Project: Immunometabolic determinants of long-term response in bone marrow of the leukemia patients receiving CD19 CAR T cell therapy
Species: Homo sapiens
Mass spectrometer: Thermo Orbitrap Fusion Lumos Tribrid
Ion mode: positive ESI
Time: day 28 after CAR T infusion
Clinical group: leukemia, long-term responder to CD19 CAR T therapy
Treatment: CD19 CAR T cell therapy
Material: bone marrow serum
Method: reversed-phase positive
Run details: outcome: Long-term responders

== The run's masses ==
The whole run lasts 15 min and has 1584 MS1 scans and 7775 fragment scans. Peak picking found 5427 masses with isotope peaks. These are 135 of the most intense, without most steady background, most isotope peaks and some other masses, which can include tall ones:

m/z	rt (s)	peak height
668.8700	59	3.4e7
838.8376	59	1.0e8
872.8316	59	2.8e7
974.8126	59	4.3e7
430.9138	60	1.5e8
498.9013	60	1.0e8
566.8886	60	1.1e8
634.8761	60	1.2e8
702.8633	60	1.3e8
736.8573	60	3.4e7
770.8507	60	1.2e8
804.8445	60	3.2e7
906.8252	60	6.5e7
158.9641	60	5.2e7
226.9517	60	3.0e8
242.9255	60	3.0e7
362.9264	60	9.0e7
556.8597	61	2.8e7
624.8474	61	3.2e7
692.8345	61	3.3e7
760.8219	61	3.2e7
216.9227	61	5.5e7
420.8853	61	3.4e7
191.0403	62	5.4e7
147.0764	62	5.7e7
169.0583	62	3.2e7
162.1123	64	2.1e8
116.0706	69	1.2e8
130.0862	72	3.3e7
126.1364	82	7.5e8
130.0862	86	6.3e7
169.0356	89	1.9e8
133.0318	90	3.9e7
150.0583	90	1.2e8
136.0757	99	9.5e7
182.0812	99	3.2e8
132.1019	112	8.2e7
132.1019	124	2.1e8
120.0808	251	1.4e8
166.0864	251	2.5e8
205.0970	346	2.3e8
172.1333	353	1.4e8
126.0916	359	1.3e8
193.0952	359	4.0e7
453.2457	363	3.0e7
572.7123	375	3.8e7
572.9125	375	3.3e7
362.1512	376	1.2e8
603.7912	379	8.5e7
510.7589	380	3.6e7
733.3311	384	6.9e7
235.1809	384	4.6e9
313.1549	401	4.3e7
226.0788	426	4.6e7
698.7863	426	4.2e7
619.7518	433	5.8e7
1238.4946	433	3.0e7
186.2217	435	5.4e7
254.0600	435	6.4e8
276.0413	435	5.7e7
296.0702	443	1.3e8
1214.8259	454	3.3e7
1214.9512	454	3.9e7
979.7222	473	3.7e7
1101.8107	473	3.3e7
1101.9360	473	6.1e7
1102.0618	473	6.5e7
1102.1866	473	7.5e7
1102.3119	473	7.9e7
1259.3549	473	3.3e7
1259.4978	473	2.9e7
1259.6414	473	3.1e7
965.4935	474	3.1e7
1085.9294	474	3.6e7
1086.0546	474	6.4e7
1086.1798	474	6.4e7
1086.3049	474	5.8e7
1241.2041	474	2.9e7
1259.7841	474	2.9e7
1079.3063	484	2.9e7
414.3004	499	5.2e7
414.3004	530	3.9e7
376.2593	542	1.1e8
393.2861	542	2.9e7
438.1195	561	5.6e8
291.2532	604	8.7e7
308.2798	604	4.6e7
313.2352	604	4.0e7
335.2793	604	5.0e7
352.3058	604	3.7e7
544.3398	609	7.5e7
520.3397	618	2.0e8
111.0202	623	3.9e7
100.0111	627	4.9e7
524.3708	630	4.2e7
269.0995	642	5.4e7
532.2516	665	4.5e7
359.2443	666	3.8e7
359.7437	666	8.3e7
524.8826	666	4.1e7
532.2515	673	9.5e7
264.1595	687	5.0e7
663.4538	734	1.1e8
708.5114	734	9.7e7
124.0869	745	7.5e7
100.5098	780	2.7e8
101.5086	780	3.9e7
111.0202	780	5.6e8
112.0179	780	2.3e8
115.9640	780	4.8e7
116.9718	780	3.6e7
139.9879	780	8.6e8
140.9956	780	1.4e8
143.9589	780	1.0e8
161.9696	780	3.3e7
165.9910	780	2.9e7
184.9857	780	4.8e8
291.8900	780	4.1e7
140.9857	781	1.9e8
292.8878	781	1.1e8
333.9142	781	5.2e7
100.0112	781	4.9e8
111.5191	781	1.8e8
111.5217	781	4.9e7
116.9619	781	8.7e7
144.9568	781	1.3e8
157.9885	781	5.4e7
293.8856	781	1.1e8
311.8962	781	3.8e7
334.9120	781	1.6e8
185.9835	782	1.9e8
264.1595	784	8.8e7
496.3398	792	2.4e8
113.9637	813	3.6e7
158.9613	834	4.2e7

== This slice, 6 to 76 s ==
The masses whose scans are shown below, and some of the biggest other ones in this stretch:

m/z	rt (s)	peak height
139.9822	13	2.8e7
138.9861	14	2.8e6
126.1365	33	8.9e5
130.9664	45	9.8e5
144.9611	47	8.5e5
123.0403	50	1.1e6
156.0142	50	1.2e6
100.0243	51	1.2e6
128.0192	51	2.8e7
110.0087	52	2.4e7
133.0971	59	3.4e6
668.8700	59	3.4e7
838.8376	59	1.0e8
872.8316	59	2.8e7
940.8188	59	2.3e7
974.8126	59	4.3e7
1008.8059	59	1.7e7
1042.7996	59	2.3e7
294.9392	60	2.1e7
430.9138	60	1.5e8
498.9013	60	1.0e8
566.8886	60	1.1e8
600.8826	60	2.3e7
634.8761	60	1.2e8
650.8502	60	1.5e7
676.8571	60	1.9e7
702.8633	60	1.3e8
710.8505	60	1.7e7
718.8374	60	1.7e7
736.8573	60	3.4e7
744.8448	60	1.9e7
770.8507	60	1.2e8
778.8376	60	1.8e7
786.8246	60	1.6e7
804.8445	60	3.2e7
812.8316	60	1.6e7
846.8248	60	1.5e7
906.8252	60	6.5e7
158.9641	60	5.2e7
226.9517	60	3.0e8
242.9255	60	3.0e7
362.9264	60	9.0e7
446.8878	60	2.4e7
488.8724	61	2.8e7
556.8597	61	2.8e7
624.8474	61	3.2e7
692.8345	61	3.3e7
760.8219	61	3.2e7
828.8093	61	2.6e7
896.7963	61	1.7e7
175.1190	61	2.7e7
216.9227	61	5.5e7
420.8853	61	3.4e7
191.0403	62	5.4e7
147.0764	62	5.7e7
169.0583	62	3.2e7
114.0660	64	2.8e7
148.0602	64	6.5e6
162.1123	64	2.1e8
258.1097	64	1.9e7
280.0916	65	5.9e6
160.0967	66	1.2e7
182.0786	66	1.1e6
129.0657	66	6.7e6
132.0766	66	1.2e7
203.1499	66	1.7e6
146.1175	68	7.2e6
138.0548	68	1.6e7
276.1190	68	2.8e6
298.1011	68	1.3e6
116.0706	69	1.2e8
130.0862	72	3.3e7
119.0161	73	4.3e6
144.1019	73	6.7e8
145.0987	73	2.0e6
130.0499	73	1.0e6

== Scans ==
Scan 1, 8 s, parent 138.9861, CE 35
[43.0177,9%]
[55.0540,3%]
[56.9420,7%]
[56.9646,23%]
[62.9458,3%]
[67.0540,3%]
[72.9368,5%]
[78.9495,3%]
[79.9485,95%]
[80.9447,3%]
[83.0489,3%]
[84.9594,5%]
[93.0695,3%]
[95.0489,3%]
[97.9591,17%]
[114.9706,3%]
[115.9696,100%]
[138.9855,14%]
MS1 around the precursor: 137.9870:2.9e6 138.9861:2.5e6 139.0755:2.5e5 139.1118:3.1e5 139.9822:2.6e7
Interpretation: Reads as inorganic or metal-containing ion. Confidence 0.80.

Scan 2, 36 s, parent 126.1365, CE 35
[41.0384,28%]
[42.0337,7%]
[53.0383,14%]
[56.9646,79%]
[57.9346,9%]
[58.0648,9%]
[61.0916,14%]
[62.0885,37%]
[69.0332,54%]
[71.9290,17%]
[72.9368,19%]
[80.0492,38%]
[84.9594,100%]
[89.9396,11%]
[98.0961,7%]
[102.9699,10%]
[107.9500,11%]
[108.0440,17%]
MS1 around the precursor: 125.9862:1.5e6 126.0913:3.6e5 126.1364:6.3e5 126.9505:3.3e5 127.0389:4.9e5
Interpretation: Unassigned. The spectrum may be mixed.

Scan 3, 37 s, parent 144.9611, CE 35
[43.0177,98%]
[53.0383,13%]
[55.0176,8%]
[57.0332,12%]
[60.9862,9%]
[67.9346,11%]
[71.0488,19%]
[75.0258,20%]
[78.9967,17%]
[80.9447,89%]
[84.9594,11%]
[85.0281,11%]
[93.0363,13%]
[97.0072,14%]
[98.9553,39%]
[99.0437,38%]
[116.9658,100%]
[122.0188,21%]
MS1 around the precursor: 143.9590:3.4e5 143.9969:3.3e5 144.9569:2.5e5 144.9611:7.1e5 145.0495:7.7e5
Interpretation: Neutral losses: CO to 116.9658, CH2O2 to 98.9553, CH2O2 + H2O to 80.9447. The spectrum may be mixed.

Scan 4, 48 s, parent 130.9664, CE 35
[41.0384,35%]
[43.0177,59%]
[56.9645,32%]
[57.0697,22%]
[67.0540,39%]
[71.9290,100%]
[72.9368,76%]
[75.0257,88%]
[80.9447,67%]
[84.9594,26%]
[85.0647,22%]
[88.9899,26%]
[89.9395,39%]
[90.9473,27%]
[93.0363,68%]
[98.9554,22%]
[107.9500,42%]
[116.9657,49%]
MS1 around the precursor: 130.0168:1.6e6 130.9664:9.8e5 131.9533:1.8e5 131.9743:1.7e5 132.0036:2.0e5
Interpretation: No confident match or formula.

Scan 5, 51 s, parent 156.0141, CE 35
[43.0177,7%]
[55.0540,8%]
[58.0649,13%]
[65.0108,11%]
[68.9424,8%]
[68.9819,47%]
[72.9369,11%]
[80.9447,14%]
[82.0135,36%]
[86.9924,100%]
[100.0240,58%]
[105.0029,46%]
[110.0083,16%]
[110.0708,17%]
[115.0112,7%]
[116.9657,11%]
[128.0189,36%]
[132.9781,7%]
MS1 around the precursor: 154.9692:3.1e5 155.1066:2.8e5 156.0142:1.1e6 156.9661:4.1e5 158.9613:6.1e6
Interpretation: Likely magnesium adduct ion: MgC4H6NO4+. Confidence 0.95.

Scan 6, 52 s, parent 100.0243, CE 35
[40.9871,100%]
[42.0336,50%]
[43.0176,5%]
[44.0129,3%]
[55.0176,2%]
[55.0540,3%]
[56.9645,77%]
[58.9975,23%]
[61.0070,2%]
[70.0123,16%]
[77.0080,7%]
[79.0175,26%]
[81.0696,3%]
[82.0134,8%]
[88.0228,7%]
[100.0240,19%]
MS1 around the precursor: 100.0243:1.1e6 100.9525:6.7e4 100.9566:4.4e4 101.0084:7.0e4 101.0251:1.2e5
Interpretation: Unknown.

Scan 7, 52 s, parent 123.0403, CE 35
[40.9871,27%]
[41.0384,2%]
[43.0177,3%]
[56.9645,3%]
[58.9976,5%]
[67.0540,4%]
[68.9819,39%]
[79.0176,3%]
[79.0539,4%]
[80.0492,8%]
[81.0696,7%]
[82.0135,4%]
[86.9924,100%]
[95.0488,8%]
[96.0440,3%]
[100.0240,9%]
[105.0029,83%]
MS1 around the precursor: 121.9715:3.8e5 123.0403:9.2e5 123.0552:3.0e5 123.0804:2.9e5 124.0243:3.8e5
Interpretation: No confident match or formula.

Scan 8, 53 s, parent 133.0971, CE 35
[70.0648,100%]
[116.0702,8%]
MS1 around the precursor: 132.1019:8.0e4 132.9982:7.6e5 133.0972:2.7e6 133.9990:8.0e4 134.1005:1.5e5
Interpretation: Likely Ornithine, NCCCC(N)C(=O)O (C5H12N2O2, [M+H]+). Confidence 0.83. Likely class: Carboxylic acids and derivatives.
Ranked candidates for C5H12N2O2 [M+H]+: Ornithine, NCCCC(N)C(=O)O: 83% | not listed: 17%
Peak assignments: 116.0702 C5H10NO2+ (loss of NH3) | 70.0648 C4H8N+ (loss of CH5NO2)

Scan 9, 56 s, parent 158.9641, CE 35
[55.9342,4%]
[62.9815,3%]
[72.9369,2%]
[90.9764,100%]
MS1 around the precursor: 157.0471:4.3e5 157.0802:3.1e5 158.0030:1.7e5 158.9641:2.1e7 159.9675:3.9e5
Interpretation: Reads as salt cluster ion. Confidence 0.65.

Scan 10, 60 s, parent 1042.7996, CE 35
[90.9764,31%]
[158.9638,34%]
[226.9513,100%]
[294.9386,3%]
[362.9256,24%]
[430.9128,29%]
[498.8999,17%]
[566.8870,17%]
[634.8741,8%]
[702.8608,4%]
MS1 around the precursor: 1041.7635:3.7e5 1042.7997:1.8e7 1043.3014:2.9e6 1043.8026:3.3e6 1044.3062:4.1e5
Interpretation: Reads as salt cluster ion. Confidence 0.90.

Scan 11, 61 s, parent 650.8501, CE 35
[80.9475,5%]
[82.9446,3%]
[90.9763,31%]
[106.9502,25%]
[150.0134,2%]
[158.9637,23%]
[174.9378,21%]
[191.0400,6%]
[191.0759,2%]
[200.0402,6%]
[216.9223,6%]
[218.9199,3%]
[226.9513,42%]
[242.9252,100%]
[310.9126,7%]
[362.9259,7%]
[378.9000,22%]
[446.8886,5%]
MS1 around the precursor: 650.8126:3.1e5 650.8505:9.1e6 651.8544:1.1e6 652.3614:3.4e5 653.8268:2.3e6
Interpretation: Reads as inorganic or metal-containing ion. Confidence 0.80.

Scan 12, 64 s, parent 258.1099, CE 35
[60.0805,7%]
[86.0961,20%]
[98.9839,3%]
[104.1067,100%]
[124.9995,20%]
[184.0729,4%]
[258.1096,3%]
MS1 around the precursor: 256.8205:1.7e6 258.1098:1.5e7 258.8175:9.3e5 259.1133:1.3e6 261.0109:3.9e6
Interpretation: The ion is C8H21NO6P+. Confidence 1.00. Likely class: Glycerophospholipids.
Peak assignments: 258.1096 precursor | 124.9995 C2H6O4P+ | 104.1067 C5H14NO+ | 86.0961 C5H12N+ | 60.0805 C3H10N+

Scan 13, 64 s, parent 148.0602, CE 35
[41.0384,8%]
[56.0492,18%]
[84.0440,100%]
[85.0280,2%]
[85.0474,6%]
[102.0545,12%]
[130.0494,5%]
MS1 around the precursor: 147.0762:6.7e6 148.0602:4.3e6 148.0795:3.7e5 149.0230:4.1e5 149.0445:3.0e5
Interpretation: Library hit: glutamic acid; C5H9NO4; [M+H]+; NC(CCC(=O)O)C(=O)O. Class: Organic acids and derivatives / Carboxylic acids and derivatives.
Peak assignments: 102.0545 C4H8NO2+ (loss of CH2O2) | 85.0280 C4H5O2+ (loss of CH5NO2) | 84.0440 C4H6NO+ (loss of CH2O2 + H2O) | 56.0492 C3H6N+ (loss of C2H4O4) | 41.0384 C3H5+

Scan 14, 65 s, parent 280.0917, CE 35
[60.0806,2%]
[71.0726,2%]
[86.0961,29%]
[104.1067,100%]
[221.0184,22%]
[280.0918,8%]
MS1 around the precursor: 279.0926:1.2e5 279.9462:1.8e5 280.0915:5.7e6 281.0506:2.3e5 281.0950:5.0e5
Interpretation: [M+Na]+ of Glycero-3-phosphocholine (C8H20NO6P); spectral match. OC(CO)COP(=O)([O-])OCC[N+](C)(C)C.
Peak assignments: 280.0918 precursor | 221.0184 C5H11NaO6P+ (*CCOP(=O)([O-])OCC(O)CO) | 104.1067 C5H14NO+ choline | 86.0961 C5H12N+ | 60.0806 C3H10N+ protonated trimethylamine

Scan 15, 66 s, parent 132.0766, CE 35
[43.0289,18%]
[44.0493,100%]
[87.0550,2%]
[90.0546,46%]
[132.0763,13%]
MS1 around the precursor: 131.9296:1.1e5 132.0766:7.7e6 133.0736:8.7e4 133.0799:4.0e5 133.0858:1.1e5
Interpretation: [M+H]+ of Creatine (C4H9N3O2); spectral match. CN(CC(=O)O)C(=N)N.
Peak assignments: 132.0763 precursor | 90.0546 C3H8NO2+ (loss of CH2N2) | 87.0550 C3H7N2O+ (loss of CH3NO) | 44.0493 C2H6N+ (loss of C2H4N2O2)

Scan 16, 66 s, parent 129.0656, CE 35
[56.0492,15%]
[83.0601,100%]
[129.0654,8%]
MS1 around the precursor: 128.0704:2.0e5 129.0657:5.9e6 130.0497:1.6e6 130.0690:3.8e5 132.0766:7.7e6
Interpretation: The ion is C5H9N2O2+. Confidence 0.94.
Peak assignments: 129.0654 precursor | 83.0601 C4H7N2+ (loss of CH2O2) | 56.0492 C3H6N+ (loss of C2H3NO2)

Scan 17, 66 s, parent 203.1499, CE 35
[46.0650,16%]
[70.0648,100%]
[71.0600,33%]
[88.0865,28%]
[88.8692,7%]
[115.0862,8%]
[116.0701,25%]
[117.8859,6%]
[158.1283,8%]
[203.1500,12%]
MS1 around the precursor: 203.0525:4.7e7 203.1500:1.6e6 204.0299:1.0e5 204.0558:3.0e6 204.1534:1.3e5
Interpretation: C8H19N4O2+; most likely C8H18N4O2 as [M+H]+. No structure assigned. Confidence 0.98. Likely class: Carboxylic acids and derivatives.
Peak assignments: 203.1500 precursor | 158.1283 C7H16N3O+ (loss of CH3NO) | 116.0701 C5H10NO2+ (loss of C3H9N3) | 115.0862 C5H11N2O+ (loss of C3H8N2O) | 88.0865 C3H10N3+ | 71.0600 C3H7N2+ | 70.0648 C4H8N+ | 46.0650 C2H8N+

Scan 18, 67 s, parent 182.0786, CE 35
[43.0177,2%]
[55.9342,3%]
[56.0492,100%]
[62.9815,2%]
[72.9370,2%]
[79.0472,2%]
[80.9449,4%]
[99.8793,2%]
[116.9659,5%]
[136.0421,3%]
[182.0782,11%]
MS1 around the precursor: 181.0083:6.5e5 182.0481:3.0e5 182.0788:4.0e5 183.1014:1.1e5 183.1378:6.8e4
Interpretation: The ion is C7H13NNaO3+. This ion alone may not settle the call. Confidence 0.97.
Peak assignments: 182.0782 precursor | 56.0492 C3H6N+

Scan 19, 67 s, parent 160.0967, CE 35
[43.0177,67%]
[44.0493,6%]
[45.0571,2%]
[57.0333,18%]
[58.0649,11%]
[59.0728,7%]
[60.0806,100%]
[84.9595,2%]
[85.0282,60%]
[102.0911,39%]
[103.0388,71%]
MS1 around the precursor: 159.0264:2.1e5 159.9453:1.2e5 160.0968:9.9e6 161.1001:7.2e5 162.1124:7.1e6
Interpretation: The ion is C7H14NO3+. Confidence 0.99.
Ranked candidates: C[N+](C)(C)CC(O)C(=O)C=O as [M]+ (in silico): 22% | 3-Dehydrocarnitine, C[N+](C)(C)CC(=O)CC(=O)O as [M+H]+: 3% | not listed: 75%
Peak assignments: 103.0388 C4H7O3+ (loss of C3H7N) | 102.0911 C5H12NO+ (loss of C2H2O2) | 85.0282 C4H5O2+ (loss of C3H9NO) | 60.0806 C3H10N+ | 58.0649 C3H8N+ | 57.0333 C3H5O+ | 44.0493 C2H6N+ | 43.0177 C2H3O+

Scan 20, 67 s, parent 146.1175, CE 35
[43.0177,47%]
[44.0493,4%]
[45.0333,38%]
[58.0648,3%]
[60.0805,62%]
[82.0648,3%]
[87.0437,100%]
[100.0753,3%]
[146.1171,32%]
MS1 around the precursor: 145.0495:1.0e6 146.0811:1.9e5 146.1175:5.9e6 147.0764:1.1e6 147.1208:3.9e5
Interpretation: C7H16NO2+; most likely C7H16NO2 as [M]+. No structure assigned. Confidence 0.90.
Ranked candidates for C7H16NO2 [M]+: Deoxycarnitine, C[N+](C)(C)CCCC(=O)O: 31% | Acetylcholine, CC(=O)OCC[N+](C)(C)C: 10% | not listed: 59%
Peak assignments: 146.1171 precursor | 87.0437 C4H7O2+ (loss of C3H9N) | 60.0805 C3H10N+ (loss of C4H6O2) | 45.0333 C2H5O+ | 43.0177 C2H3O+

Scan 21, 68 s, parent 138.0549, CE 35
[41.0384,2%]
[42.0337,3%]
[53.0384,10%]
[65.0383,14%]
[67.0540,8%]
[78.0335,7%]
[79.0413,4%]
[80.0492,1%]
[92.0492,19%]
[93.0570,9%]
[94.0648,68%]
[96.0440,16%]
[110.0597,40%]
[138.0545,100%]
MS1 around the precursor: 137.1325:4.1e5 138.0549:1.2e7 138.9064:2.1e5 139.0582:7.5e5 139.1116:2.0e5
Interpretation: The ion is C7H8NO2+. Confidence 1.00. Likely class: Pyridines and derivatives.
Peak assignments: 138.0545 precursor | 110.0597 C6H8NO+ (loss of CO) | 96.0440 C5H6NO+ (loss of C2H2O) | 94.0648 C6H8N+ (loss of CO2) | 93.0570 C6H7N+• | 92.0492 C6H6N+ (loss of CH2O2) | 78.0335 C5H4N+ (loss of C2H4O2) | 67.0540 C5H7+ (loss of C2HNO2) | 65.0383 C5H5+ (loss of C2H3NO2) | 53.0384 C4H5+ (loss of C3H3NO2) | 42.0337 C2H4N+ (loss of C5H4O2)

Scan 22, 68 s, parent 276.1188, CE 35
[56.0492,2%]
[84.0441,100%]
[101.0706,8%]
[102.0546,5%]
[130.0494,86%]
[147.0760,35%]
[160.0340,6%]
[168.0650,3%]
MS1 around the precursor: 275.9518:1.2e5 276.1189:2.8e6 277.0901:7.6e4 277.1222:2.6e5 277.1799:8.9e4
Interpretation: The ion is C10H18N3O6+. Confidence 1.00. Likely class: Carboxylic acids and derivatives.
Peak assignments: 160.0340 C4H6N3O4+ | 147.0760 C5H11N2O3+ | 130.0494 C5H8NO3+ | 102.0546 C4H8NO2+ | 101.0706 C4H9N2O+ | 84.0441 C4H6NO+

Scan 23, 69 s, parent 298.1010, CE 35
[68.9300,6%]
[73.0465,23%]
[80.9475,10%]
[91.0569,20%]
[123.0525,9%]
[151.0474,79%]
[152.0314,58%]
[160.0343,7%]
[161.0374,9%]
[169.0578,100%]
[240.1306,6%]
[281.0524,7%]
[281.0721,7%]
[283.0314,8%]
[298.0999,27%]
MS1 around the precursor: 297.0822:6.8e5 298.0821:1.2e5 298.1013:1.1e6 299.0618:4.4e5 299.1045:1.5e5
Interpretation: [M+Na]+ of C10H17N3O6; a weak lead is gamma-Glutamylglutamine, NC(=O)CCC(NC(=O)CCC(N)C(=O)O)C(=O)O or something close to it. Confidence 0.62. Likely class: Carboxylic acids and derivatives.
Ranked candidates for C10H17N3O6 [M+Na]+: gamma-Glutamylglutamine, NC(=O)CCC(NC(=O)CCC(N)C(=O)O)C(=O)O: 39% | not listed: 61%
Peak assignments: 298.0999 precursor | 169.0578 C5H10N2NaO3+ | 160.0343 C4H6N3O4+ | 152.0314 C5H7NNaO3+ | 151.0474 C5H8N2NaO2+ | 123.0525 C4H8N2NaO+

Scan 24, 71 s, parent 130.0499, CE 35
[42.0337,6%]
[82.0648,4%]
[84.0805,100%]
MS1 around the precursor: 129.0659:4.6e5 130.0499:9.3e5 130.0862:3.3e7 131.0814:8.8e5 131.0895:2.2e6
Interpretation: The ion is C5H8NO3+. Much of the strong signal is not assigned to this ion. The spectrum may be mixed.

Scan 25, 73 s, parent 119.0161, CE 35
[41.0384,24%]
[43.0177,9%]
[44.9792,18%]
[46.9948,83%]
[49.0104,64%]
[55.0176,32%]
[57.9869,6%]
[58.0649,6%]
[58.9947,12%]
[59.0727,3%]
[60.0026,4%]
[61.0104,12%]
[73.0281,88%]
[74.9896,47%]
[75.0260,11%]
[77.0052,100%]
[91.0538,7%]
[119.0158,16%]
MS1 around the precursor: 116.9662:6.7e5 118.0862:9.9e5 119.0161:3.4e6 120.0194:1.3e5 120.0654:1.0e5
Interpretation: Formula only (level 4): ion C4H7O2S+; adduct uncertain.
Peak assignments: 119.0158 precursor | 77.0052 C2H5OS+ (loss of C2H2O) | 75.0260 C3H7S+ (loss of CO2) | 74.9896 C2H3OS+ (loss of C2H4O) | 73.0281 C3H5O2+ (loss of CH2S) | 61.0104 C2H5S+ (loss of C2H2O2) | 58.9947 C2H3S+ (loss of C2H4O2) | 55.0176 C3H3O+ (loss of CH4OS) | 49.0104 CH5S+ (loss of C3H2O2) | 46.9948 CH3S+ (loss of C3H4O2) | 44.9792 CHS+ (loss of C3H6O2) | 43.0177 C2H3O+ (loss of C2H4OS) | 41.0384 C3H5+ (loss of CH2O2S)

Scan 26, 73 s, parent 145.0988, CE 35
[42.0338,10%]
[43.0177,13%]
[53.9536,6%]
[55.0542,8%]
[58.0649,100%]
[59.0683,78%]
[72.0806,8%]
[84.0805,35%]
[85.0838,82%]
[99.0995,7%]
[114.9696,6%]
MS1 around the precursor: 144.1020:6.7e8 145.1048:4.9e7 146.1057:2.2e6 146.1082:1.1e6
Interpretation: Small ions: 84.0805 C5H10N+, 72.0806 C4H10N+, 58.0649 C3H8N+, 55.0542 C4H7+, 43.0177 C2H3O+, 42.0338 C2H4N+. The spectrum may be mixed.

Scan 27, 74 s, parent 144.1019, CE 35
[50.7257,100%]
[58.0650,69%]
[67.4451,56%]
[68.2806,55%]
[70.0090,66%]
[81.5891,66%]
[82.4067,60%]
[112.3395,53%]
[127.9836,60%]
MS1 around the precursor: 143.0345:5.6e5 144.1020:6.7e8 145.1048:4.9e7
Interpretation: The ion is C7H14NO2+. Much of the strong signal is not assigned to this ion.

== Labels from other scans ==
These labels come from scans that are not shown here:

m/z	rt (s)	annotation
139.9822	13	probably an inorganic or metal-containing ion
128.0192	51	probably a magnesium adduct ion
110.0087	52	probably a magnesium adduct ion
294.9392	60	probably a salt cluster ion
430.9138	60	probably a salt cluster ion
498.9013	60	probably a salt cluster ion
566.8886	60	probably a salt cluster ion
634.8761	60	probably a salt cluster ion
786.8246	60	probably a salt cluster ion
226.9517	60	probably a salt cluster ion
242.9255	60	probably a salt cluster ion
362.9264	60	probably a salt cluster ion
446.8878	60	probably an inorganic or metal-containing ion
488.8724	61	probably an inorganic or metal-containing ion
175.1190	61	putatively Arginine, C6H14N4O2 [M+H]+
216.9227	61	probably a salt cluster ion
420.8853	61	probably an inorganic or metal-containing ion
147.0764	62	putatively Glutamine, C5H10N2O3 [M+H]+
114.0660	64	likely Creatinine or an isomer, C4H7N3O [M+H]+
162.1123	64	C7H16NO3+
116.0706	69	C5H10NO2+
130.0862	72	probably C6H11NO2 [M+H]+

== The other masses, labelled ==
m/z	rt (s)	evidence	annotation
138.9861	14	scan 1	probably an inorganic or metal-containing ion
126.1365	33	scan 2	unassigned
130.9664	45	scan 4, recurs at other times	unassigned (perhaps background, or a peak's tail)
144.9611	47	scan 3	unassigned
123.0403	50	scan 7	unassigned
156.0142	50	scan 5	probably a magnesium adduct ion
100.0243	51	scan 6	unassigned
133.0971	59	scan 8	likely Ornithine, C5H12N2O2 [M+H]+
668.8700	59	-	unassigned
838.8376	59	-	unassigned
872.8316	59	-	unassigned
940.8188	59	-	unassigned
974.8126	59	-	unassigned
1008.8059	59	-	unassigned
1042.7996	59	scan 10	probably a salt cluster ion
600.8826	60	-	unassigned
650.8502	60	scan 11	probably an inorganic or metal-containing ion
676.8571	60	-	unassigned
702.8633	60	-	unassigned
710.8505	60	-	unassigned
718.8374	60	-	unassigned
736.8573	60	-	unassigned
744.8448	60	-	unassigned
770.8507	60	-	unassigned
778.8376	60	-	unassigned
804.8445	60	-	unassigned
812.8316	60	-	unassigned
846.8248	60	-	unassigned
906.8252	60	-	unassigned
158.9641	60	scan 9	probably a salt cluster ion
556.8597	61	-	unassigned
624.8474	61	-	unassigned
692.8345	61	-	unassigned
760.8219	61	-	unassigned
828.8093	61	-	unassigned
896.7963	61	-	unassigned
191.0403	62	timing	probably [M+2Na-H]+ of the molecule that gives 147.0764 (putatively Glutamine)
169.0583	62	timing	probably [M+Na]+ of the molecule that gives 147.0764 (putatively Glutamine)
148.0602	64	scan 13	putatively glutamic acid, C5H9NO4 [M+H]+
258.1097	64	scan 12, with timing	probably [M+H]+ of the molecule that gives 280.0916 (putatively Glycero-3-phosphocholine)
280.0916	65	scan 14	putatively Glycero-3-phosphocholine, C8H20NO6P [M+Na]+
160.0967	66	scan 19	C7H14NO3+
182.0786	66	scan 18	probably C7H13NNaO3+
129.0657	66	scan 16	C5H9N2O2+
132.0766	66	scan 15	putatively Creatine, C4H9N3O2 [M+H]+
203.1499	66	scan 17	probably C8H18N4O2 [M+H]+
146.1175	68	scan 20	probably C7H16NO2 [M]+
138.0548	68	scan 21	C7H8NO2+
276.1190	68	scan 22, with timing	probably [M+H]+ of the molecule that gives 298.1011 (tentatively gamma-Glutamylglutamine or an isomer)
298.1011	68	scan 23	tentatively gamma-Glutamylglutamine or an isomer, C10H17N3O6 [M+Na]+
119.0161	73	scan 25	C4H7O2S+
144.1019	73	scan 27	probably C7H14NO2+ (the spectrum may be mixed)
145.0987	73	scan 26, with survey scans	probably an isotope peak of 144.1019
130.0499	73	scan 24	probably C5H8NO3+ (the spectrum may be mixed)

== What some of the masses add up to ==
- At 62 s, 3 masses probably come from one molecule, putatively Glutamine (C5H10N2O3): 147.0764 [M+H]+, 169.0583 [M+Na]+ and 191.0403 [M+2Na-H]+.
- At 65 s, 2 masses probably come from one molecule, putatively Glycero-3-phosphocholine (C8H20NO6P): 280.0916 [M+Na]+ and 258.1097 [M+H]+.
- At 68 s, 2 masses probably come from one molecule, tentatively gamma-Glutamylglutamine or an isomer (C10H17N3O6): 298.1011 [M+Na]+ and 276.1190 [M+H]+.